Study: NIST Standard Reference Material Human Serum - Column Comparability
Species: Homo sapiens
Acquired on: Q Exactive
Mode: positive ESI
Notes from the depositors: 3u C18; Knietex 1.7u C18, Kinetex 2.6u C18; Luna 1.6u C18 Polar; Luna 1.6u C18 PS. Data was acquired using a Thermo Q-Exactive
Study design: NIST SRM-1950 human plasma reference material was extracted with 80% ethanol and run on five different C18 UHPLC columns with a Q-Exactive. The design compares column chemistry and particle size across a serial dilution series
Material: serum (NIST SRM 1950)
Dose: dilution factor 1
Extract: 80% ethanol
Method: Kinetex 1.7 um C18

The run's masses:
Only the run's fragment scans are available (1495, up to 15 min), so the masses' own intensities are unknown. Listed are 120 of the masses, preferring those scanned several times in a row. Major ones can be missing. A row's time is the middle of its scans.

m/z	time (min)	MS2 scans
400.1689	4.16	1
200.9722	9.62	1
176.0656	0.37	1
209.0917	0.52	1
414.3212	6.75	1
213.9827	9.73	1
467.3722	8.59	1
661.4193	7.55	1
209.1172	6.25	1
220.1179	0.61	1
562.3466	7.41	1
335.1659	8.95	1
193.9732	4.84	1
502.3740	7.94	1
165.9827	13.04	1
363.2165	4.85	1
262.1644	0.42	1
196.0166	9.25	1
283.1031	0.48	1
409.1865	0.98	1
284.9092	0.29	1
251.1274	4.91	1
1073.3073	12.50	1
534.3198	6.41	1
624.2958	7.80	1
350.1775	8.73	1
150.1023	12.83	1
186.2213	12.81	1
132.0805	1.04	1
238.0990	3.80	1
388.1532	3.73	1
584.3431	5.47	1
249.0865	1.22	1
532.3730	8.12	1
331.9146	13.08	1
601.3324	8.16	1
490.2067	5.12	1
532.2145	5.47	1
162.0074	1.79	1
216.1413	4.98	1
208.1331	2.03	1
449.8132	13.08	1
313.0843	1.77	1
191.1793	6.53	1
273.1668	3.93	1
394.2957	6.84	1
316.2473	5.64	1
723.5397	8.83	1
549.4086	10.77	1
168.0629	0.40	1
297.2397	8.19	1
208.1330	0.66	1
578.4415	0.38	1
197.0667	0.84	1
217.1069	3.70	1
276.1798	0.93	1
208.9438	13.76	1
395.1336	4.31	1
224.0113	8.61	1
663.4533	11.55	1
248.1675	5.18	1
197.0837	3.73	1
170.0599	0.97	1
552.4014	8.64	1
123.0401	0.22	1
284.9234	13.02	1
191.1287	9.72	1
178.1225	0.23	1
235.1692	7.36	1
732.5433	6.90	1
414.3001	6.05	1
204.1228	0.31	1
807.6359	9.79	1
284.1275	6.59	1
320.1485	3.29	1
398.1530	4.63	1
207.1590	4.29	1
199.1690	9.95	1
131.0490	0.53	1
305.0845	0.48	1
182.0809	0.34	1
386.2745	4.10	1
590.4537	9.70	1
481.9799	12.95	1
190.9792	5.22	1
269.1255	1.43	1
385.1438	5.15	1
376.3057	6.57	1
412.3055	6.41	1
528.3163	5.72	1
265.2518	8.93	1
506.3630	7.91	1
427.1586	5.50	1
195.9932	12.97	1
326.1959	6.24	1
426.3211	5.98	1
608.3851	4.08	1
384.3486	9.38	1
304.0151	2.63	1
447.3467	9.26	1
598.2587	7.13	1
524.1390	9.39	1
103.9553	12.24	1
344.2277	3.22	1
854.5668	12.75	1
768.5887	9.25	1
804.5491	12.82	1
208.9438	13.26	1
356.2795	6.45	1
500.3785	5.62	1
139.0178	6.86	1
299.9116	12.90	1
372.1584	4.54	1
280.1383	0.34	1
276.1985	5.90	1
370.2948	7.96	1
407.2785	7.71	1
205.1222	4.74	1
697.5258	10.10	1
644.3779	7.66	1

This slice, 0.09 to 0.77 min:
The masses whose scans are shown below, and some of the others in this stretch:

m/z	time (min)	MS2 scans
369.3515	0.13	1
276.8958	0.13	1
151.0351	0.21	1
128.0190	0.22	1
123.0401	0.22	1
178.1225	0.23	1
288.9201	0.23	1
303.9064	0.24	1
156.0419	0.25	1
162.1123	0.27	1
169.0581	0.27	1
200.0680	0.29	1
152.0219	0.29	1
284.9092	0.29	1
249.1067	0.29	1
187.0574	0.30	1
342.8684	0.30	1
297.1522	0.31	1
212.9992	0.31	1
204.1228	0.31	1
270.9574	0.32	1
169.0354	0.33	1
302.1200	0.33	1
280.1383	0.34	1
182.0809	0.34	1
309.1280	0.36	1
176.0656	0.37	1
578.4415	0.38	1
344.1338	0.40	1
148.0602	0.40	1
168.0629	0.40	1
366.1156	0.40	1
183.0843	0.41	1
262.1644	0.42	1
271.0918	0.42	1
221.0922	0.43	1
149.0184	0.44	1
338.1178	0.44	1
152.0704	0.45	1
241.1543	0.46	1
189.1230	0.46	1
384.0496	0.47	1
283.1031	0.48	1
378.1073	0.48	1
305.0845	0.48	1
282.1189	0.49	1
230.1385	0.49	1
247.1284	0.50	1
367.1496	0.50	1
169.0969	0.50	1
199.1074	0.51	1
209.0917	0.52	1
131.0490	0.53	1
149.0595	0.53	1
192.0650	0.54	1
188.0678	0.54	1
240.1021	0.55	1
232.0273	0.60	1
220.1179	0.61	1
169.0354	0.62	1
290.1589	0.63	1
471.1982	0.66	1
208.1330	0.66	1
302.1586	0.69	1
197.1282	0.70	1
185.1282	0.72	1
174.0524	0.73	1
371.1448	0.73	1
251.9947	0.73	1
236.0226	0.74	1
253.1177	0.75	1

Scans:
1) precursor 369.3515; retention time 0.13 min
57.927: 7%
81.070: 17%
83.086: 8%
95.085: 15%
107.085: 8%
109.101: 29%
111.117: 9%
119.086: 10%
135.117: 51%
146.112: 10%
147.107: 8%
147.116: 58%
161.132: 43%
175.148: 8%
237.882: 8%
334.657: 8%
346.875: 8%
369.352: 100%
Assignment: Composition C27H45+; not identified further.
Possible structures (probability): Cholestan-3-One, CC(C)CCCC(C)C1CCC2C3CCC4CC(=O)CCC4(C)C3CCC12C as [M+H-H2O]+: 14%; 5-beta-cholestan-3-beta,6-beta-diol, CC(C)CCCC(C)C1CCC2C3CC(O)C4CC(O)CCC4(C)C3CCC12C as [M+H-2H2O]+: 5%; CC(C)CCCC(C)C1CCC2C3CCC4CC(O)CC(O)C4(C)C3CCC12C as [M+H-2H2O]+: 5%; 5alpha-Hydroxycholesterol, CC(C)CCCC(C)C1CCC2C3CCC4(O)CC(O)CCC4(C)C3CCC12C as [M+H-2H2O]+: 3%; 5beta-cholestane-3alpha,7alpha-diol, CC(C)CCCC(C)C1CCC2C3C(O)CC4CC(O)CCC4(C)C3CCC12C as [M+H-2H2O]+: 3%; none of these: 70%
Fragment ions: 81.070 C6H9+; 83.086 C6H11+; 95.085 C7H11+; 107.085 C8H11+; 109.101 C8H13+; 111.117 C8H15+; 119.086 C9H11+; 135.117 C10H15+; 147.116 C11H15+; 161.132 C12H17+; 175.148 C13H19+; 369.352 precursor

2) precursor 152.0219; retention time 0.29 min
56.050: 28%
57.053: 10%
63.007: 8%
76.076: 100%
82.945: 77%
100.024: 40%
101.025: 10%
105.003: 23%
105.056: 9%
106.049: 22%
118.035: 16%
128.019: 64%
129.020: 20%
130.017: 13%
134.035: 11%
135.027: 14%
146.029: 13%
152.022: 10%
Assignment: Precursor loses H2S to 118.035. No confident formula. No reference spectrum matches.

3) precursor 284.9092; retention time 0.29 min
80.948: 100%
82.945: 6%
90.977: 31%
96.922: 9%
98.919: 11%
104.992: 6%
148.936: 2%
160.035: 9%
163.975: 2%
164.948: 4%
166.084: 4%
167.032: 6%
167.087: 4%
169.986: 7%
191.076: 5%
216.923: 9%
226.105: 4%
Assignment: Likely inorganic or metal-containing ion.

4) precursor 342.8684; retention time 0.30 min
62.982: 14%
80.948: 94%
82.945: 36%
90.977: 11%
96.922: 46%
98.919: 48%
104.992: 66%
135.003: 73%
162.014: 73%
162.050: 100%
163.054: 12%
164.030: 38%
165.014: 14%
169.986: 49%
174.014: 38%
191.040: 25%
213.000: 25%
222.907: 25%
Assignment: Likely inorganic or metal-containing ion. A better scan would help confirm this.

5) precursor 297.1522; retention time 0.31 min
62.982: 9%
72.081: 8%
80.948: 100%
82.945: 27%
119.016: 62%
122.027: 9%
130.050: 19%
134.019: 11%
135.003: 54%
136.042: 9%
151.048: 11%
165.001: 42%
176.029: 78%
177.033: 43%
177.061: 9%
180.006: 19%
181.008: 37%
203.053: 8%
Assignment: By mass alone: 130.050 C5H8NO3+, 72.081 C4H10N+. No confident formula. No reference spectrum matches.

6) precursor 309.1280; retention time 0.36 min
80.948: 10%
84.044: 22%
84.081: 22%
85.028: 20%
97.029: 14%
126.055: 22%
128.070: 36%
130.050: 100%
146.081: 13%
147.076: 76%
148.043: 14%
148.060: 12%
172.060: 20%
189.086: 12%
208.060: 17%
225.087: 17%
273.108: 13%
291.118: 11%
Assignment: Likely formula C11H20N2O8 ([M+H]+, ion C11H21N2O8+).
Possible structures for C11H20N2O8 [M+H]+ (probability): NC(=O)CCC(NCC1(O)OCC(O)C(O)C1O)C(=O)O: 12%; NC(=O)CCC(NCC(=O)C(O)C(O)C(O)CO)C(=O)O: 10%; NC(=O)CCC(NC(C=O)C(O)C(O)C(O)CO)C(=O)O (in silico): 9%; NC(=O)CCC(NC1OC(CO)C(O)C(O)C1O)C(=O)O: 5%; none of these: 64%
Fragment ions: 84.044 C4H6NO+; 84.081 C5H10N+; 85.028 C4H5O2+; 97.029 C5H5O2+; 126.055 C6H8NO2+; 128.070 C6H10NO2+; 130.050 C5H8NO3+; 146.081 C6H12NO3+; 147.076 C5H11N2O3+; 148.060 C5H10NO4+; 172.060 C7H10NO4+; 189.086 C7H13N2O4+; 208.060 C10H10NO4+; 225.087 C10H13N2O4+; 273.108 C11H17N2O6+; 291.118 C11H19N2O7+

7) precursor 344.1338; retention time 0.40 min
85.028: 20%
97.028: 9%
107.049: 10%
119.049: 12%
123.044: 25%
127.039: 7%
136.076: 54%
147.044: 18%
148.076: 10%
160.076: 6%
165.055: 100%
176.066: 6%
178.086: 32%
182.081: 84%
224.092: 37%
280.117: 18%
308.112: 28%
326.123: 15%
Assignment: Composition C15H22NO8+; not identified further.
Fragment ions: 85.028 C4H5O2+; 97.028 C5H5O2+; 107.049 C7H7O+; 119.049 C8H7O+; 123.044 C7H7O2+; 127.039 C6H7O3+; 136.076 C8H10NO+; 147.044 C9H7O2+; 148.076 C9H10NO+; 160.076 C10H10NO+; 165.055 C9H9O3+; 178.086 C10H12NO2+; 182.081 C9H12NO3+; 224.092 C11H14NO4+; 280.117 C14H18NO5+; 308.112 C15H18NO6+; 326.123 C15H20NO7+

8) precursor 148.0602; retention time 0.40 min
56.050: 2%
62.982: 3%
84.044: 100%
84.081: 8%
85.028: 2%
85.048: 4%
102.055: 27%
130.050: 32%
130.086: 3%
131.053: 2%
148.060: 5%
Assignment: Neutral formula C5H9NO4 ([M+H]+); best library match glutamic acid, SMILES NC(CCC(=O)O)C(=O)O. Regioisomers cannot be ruled out by MS2.
Fragment ions: 56.050 C3H6N+; 84.044 C4H6NO+; 85.028 C4H5O2+; 102.055 C4H8NO2+; 130.050 C5H8NO3+; 148.060 precursor

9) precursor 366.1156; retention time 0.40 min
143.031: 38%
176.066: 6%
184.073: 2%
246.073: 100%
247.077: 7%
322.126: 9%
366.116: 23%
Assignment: Likely formula C15H21NO8 ([M+Na]+, ion C15H21NNaO8+).
Possible structures for C15H21NO8 [M+Na]+ (probability): O=CC(NC(Cc1ccc(O)cc1)C(=O)O)C(O)C(O)C(O)CO (in silico): 9%; N-(1-deoxy-fructopyranos-1-yl)-tyrosine betaine, O=C(O)C(Cc1ccc(O)cc1)NCC1(O)OCC(O)C(O)C1O: 7%; O=C(O)C(Cc1ccc(O)cc1)N=CC(O)C(O)C(O)C(O)CO (in silico): 3%; none of these: 81%
Fragment ions: 143.031 C4H8NaO4+; 246.073 C11H13NNaO4+; 322.126 C14H21NNaO6+; 366.116 precursor

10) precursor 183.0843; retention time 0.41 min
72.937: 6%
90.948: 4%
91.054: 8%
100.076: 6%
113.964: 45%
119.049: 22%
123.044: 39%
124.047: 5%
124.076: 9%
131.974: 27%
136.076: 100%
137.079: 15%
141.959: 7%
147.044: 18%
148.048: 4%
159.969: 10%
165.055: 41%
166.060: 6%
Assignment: [M+H]+ of C9H11NO3, probably Tyrosine, NC(Cc1ccc(O)cc1)C(=O)O. What was isolated is the M+1 isotope of that ion.

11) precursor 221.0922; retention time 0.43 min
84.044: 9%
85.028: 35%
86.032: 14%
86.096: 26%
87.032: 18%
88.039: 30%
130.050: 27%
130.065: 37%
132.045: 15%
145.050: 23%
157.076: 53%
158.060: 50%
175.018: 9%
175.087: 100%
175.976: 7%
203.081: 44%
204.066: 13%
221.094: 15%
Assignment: Likely formula C11H12N2O3 ([M+H]+, ion C11H13N2O3+).
Possible structures for C11H12N2O3 [M+H]+ (probability): Oxindolylalanine, NC(CC1C(=O)Nc2ccccc21)C(=O)O: 33%; O=C(O)C1CC2(O)c3ccccc3NC2N1: 12%; O=CC1CC2(O)c3ccccc3NC2(O)N1: 5%; none of these: 50%
Fragment ions: 84.044 C4H6NO+; 85.028 C4H5O2+; 88.039 C3H6NO2+; 130.050 C5H8NO3+; 130.065 C9H8N+; 132.045 C8H6NO+; 157.076 C10H9N2+; 158.060 C10H8NO+; 175.087 C10H11N2O+; 203.081 C11H11N2O2+; 204.066 C11H10NO3+; 221.094 precursor

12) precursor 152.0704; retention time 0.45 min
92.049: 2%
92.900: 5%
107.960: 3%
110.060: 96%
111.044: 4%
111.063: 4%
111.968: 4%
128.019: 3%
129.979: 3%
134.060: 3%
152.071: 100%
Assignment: Best structure, with high confidence: Acetaminophen, CC(=O)Nc1ccc(O)cc1 (C8H9NO2, [M+H]+).
Possible structures for C8H9NO2 [M+H]+ (probability): Acetaminophen, CC(=O)Nc1ccc(O)cc1: 91%; none of these: 9%
Fragment ions: 110.060 C6H8NO+; 111.044 C6H7O2+; 152.071 precursor

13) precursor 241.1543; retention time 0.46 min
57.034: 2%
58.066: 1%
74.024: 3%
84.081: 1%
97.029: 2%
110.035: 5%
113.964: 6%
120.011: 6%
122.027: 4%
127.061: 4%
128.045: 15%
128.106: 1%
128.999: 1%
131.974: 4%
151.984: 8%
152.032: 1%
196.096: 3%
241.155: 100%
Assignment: Best ion formula, uncertain: C12H21N2O3+. Another ion of the same compound would help confirm this.

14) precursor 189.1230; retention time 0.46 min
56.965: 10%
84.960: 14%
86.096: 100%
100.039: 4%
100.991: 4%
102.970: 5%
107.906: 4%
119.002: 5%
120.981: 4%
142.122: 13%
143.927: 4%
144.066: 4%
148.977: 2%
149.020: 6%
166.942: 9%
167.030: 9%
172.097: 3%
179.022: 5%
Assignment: Likely formula C8H16N2O3 ([M+H]+, ion C8H17N2O3+). Class: Carboxylic acids and derivatives.
Fragment ions: 86.096 C5H12N+; 100.039 C4H6NO2+

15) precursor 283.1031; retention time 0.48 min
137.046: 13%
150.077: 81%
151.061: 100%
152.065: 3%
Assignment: Likely formula C11H14N4O5 ([M+H]+, ion C11H15N4O5+).
Possible structures for C11H14N4O5 [M+H]+ (probability): 1-Methylinosine, Cn1cnc2c(ncn2C2OC(CO)C(O)C2O)c1=O: 6%; 6-O-methylinosine, COc1ncnc2c1ncn2C1OC(CO)C(O)C1O: 5%; none of these: 89%
Fragment ions: 137.046 C5H5N4O+; 151.061 C6H7N4O+

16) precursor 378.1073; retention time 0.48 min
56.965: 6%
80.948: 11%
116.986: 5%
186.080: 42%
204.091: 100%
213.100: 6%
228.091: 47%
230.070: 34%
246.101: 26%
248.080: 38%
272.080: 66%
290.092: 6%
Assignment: Formula candidates: C11H26NO9P2+, score 0.70. Assuming C11H26NO9P2+: fragment formulas: 290.092 C8H22NO6P2+, 272.080 C8H20NO5P2+, 248.080 C6H20NO5P2+, 246.101 C7H22NO4P2+, 230.070 C6H18NO4P2+, 228.091 C7H20NO3P2+, 204.091 C5H20NO3P2+, 116.986 H7O3P2+. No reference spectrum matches.

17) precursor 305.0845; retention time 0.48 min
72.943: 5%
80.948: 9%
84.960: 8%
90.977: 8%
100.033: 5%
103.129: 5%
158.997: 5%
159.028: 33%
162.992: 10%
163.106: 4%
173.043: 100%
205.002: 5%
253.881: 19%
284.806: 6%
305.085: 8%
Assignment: Elutes with scan 15, and together they fit one molecule, C11H14N4O5, as [M+H]+ there and [M+Na]+ here. The ion is then C11H14N4NaO5+.
Fragment ions: 159.028 C5H4N4NaO+; 173.043 C6H6N4NaO+; 305.085 precursor

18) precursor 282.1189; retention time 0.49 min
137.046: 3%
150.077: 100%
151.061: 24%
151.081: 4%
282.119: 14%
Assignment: Best ion formula, uncertain: C11H16N5O4+.
Fragment ions: 150.077 C6H8N5+; 151.061 C6H7N4O+; 282.119 precursor

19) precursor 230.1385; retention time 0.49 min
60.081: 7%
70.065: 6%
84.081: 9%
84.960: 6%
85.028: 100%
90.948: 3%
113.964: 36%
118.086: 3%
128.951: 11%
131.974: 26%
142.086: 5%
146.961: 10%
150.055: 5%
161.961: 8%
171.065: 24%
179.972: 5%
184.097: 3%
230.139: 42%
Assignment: Lipid: CAR 4:1 (C11H19NO4, [M+H]+).
Fragment ions: 60.081 C3H10N+; 70.065 C4H8N+; 84.081 C5H10N+; 85.028 C4H5O2+; 142.086 C7H12NO2+; 150.055 C8H8NO2+; 171.065 C8H11O4+; 230.139 precursor

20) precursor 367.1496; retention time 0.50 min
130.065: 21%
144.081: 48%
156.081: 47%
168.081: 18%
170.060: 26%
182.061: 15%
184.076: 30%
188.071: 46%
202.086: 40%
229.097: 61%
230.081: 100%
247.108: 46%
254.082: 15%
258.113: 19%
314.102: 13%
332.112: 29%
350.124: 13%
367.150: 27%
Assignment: C17H23N2O7+ fits the precursor's mass; [M+H]+ of C17H22N2O7. Structure not assigned.
Fragment ions: 130.065 C9H8N+; 144.081 C10H10N+; 156.081 C11H10N+; 168.081 C12H10N+; 170.060 C11H8NO+; 182.061 C12H8NO+; 184.076 C12H10NO+; 188.071 C11H10NO2+; 202.086 C12H12NO2+; 229.097 C13H13N2O2+; 230.081 C13H12NO3+; 247.108 C13H15N2O3+; 254.082 C15H12NO3+; 258.113 C15H16NO3+; 314.102 C17H16NO5+; 332.112 C17H18NO6+; 350.124 C17H20NO7+; 367.150 precursor

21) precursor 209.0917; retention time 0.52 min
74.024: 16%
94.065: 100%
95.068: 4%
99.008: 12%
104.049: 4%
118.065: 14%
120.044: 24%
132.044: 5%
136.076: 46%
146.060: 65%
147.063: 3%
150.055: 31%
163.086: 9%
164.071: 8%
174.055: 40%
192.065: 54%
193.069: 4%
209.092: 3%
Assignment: [M+H]+ of Kynurenine (C10H12N2O3); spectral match. Nc1ccccc1C(=O)CC(N)C(=O)O.
Fragment ions: 74.024 C2H4NO2+; 94.065 C6H8N+; 99.008 C4H3O3+; 104.049 C7H6N+; 118.065 C8H8N+; 120.044 C7H6NO+; 132.044 C8H6NO+; 136.076 C8H10NO+; 146.060 C9H8NO+; 150.055 C8H8NO2+; 163.086 C9H11N2O+; 164.071 C9H10NO2+; 174.055 C10H8NO2+; 192.065 C10H10NO3+; 209.092 precursor

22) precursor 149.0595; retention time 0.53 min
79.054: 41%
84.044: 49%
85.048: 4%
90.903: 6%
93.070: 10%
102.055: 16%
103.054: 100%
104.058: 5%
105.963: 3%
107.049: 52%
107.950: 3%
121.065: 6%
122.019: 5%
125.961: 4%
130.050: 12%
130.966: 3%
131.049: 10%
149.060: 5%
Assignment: Likely formula C9H8O2 ([M+H]+, ion C9H9O2+).
Fragment ions: 79.054 C6H7+; 93.070 C7H9+; 103.054 C8H7+; 107.049 C7H7O+; 121.065 C8H9O+; 131.049 C9H7O+; 149.060 precursor

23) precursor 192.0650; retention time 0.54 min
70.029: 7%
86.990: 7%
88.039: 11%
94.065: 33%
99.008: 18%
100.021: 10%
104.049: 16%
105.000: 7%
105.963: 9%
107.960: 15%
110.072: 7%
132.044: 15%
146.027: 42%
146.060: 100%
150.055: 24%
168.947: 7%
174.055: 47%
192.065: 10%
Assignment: Comes out with scan 21, and the two masses fit one molecule, C10H12N2O3, as [M+H]+ there and [M+H-NH3]+ here. That would make the ion C10H10NO3+.
Fragment ions: 70.029 C3H4NO+; 88.039 C3H6NO2+; 94.065 C6H8N+; 99.008 C4H3O3+; 104.049 C7H6N+; 132.044 C8H6NO+; 146.060 C9H8NO+; 150.055 C8H8NO2+; 174.055 C10H8NO2+; 192.065 precursor

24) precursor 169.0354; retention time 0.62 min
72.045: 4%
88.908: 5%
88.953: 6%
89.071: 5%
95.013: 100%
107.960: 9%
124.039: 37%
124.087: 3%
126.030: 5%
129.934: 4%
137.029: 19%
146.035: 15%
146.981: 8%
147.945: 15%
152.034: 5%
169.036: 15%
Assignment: Best ion formula, uncertain: C5H5N4O3+. This spectrum alone may not be enough to confirm it.

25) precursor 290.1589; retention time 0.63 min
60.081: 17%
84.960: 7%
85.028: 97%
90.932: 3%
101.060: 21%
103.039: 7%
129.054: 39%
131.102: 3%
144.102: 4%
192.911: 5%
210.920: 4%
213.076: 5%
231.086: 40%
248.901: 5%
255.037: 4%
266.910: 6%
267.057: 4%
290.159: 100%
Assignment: Level 3: CAR 6:1;O2 | C13H23NO6 | [M+H]+.
Fragment ions: 60.081 C3H10N+; 85.028 C4H5O2+; 101.060 C5H9O2+; 103.039 C4H7O3+; 129.054 C6H9O3+; 213.076 C10H13O5+; 231.086 C10H15O6+; 290.159 precursor

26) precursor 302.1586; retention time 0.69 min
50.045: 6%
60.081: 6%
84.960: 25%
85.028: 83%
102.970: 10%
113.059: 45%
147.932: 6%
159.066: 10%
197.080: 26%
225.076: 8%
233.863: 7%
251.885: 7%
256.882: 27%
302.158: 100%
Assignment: CAR 7:2;O2, C14H23NO6, [M+H]+; acylcarnitine by its class-specific fragments.
Fragment ions: 60.081 C3H10N+; 85.028 C4H5O2+; 113.059 C6H9O2+; 159.066 C7H11O4+; 197.080 C10H13O4+; 225.076 C11H13O5+; 302.158 precursor

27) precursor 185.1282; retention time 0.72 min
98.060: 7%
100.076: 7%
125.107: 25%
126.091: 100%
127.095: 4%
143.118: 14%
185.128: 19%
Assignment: Composition C9H17N2O2+; not identified further.
Fragment ions: 98.060 C5H8NO+; 100.076 C5H10NO+; 125.107 C7H13N2+; 126.091 C7H12NO+; 143.118 C7H15N2O+; 185.128 precursor

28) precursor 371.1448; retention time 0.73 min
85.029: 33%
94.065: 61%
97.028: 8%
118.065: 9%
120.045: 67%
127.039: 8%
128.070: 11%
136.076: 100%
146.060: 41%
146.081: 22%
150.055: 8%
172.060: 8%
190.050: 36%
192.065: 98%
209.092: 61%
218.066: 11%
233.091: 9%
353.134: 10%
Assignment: Likely formula C16H22N2O8 ([M+H]+, ion C16H23N2O8+).
Possible structures for C16H22N2O8 [M+H]+ (probability): NC(CC(=O)c1ccccc1NC1OC(CO)C(O)C(O)C1O)C(=O)O: 19%; Nc1ccccc1C(=O)CC(NC1OC(CO)C(O)C(O)C1O)C(=O)O (in silico): 9%; Nc1ccccc1C(=O)CC(NCC(=O)C(O)C(O)C(O)CO)C(=O)O (in silico): 3%; none of these: 69%
Fragment ions: 85.029 C4H5O2+; 94.065 C6H8N+; 97.028 C5H5O2+; 118.065 C8H8N+; 120.045 C7H6NO+; 127.039 C6H7O3+; 128.070 C6H10NO2+; 136.076 C8H10NO+; 146.060 C9H8NO+; 146.081 C6H12NO3+; 150.055 C8H8NO2+; 172.060 C7H10NO4+; 190.050 C10H8NO3+; 192.065 C10H10NO3+; 209.092 C10H13N2O3+; 218.066 C8H12NO6+; 233.091 C12H13N2O3+; 353.134 C16H21N2O7+

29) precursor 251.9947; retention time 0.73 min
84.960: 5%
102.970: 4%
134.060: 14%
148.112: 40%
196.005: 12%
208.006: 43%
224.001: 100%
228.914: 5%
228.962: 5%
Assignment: Precursor loses CO to 224.001, CO2 to 208.006. No confident formula. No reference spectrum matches.

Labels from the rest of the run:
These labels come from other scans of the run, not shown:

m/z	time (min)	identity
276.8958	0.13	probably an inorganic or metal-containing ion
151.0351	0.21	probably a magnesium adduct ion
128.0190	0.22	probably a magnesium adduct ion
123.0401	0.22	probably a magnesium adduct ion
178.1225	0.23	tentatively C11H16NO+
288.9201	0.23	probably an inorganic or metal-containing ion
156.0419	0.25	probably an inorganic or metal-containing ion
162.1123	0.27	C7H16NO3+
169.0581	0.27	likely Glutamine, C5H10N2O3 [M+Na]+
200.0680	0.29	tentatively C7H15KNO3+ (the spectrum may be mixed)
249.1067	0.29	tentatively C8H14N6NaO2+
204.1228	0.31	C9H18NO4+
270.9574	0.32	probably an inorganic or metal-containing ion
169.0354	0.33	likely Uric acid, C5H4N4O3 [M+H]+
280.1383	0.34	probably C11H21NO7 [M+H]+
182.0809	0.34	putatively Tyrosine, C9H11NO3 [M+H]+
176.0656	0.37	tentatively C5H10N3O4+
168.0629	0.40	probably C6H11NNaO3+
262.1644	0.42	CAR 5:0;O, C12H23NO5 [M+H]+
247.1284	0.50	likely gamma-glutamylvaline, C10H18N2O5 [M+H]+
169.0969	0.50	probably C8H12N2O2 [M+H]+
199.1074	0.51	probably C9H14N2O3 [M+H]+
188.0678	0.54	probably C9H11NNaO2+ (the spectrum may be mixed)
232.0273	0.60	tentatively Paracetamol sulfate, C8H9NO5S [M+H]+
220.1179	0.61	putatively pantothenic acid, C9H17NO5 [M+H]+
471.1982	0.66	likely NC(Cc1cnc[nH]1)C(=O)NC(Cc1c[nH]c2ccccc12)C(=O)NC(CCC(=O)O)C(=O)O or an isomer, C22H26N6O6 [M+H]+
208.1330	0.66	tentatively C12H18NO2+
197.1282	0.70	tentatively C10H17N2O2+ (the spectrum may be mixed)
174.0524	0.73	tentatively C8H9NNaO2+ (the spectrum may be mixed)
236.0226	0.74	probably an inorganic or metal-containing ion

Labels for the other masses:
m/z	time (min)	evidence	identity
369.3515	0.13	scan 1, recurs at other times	C27H45+ (perhaps background, or a peak's tail)
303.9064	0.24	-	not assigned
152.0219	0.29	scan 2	not assigned
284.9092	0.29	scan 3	probably an inorganic or metal-containing ion
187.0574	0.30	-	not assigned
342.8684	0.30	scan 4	probably an inorganic or metal-containing ion
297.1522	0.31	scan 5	not assigned
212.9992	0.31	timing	probably [M+2Na-H]+ of the molecule that gives 169.0354 (likely Uric acid)
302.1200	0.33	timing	probably [M+Na]+ of the molecule that gives 280.1383 (C11H21NO7)
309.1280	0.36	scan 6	probably C11H20N2O8 [M+H]+
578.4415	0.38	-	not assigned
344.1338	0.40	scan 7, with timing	probably [M+H]+ of the molecule that gives 366.1156 (C15H21NO8)
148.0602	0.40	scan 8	putatively glutamic acid, C5H9NO4 [M+H]+
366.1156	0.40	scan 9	probably C15H21NO8 [M+Na]+
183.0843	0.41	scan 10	perhaps an isotope peak of C9H12NO3+
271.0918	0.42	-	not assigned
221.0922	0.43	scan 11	probably C11H12N2O3 [M+H]+
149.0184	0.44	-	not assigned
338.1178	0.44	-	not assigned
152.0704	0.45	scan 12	Acetaminophen, C8H9NO2 [M+H]+
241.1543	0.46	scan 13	tentatively C12H21N2O3+
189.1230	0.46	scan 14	probably C8H16N2O3 [M+H]+
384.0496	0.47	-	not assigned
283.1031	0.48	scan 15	probably C11H14N4O5 [M+H]+
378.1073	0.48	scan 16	not assigned
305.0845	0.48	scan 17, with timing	probably [M+Na]+ of the molecule that gives 283.1031 (C11H14N4O5)
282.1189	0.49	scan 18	tentatively C11H16N5O4+
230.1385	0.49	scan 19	CAR 4:1, C11H19NO4 [M+H]+
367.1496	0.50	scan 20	probably C17H22N2O7 [M+H]+
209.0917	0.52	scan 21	putatively Kynurenine, C10H12N2O3 [M+H]+
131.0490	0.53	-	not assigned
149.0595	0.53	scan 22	probably C9H8O2 [M+H]+
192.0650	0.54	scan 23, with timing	probably [M+H-NH3]+ of the molecule that gives 209.0917 (putatively Kynurenine)
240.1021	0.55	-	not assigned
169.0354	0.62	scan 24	tentatively C5H5N4O3+
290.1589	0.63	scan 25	CAR 6:1;O2, C13H23NO6 [M+H]+
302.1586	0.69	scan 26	CAR 7:2;O2, C14H23NO6 [M+H]+
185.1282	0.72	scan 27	C9H17N2O2+
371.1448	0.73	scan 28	probably C16H22N2O8 [M+H]+
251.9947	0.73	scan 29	not assigned
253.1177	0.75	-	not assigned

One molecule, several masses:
- At 0.33 min, 2 masses probably come from one molecule, likely Uric acid (C5H4N4O3): 169.0354 [M+H]+ and 212.9992 [M+2Na-H]+.
- At 0.34 min, 2 masses probably come from one molecule, C11H21NO7: 280.1383 [M+H]+ and 302.1200 [M+Na]+.
- At 0.40 min, 2 masses probably come from one molecule, C15H21NO8: 366.1156 [M+Na]+ and 344.1338 [M+H]+.
- At 0.48 min, 2 masses probably come from one molecule, C11H14N4O5: 283.1031 [M+H]+ and 305.0845 [M+Na]+.
- At 0.52 min, 2 masses probably come from one molecule, putatively Kynurenine (C10H12N2O3): 209.0917 [M+H]+ and 192.0650 [M+H-NH3]+.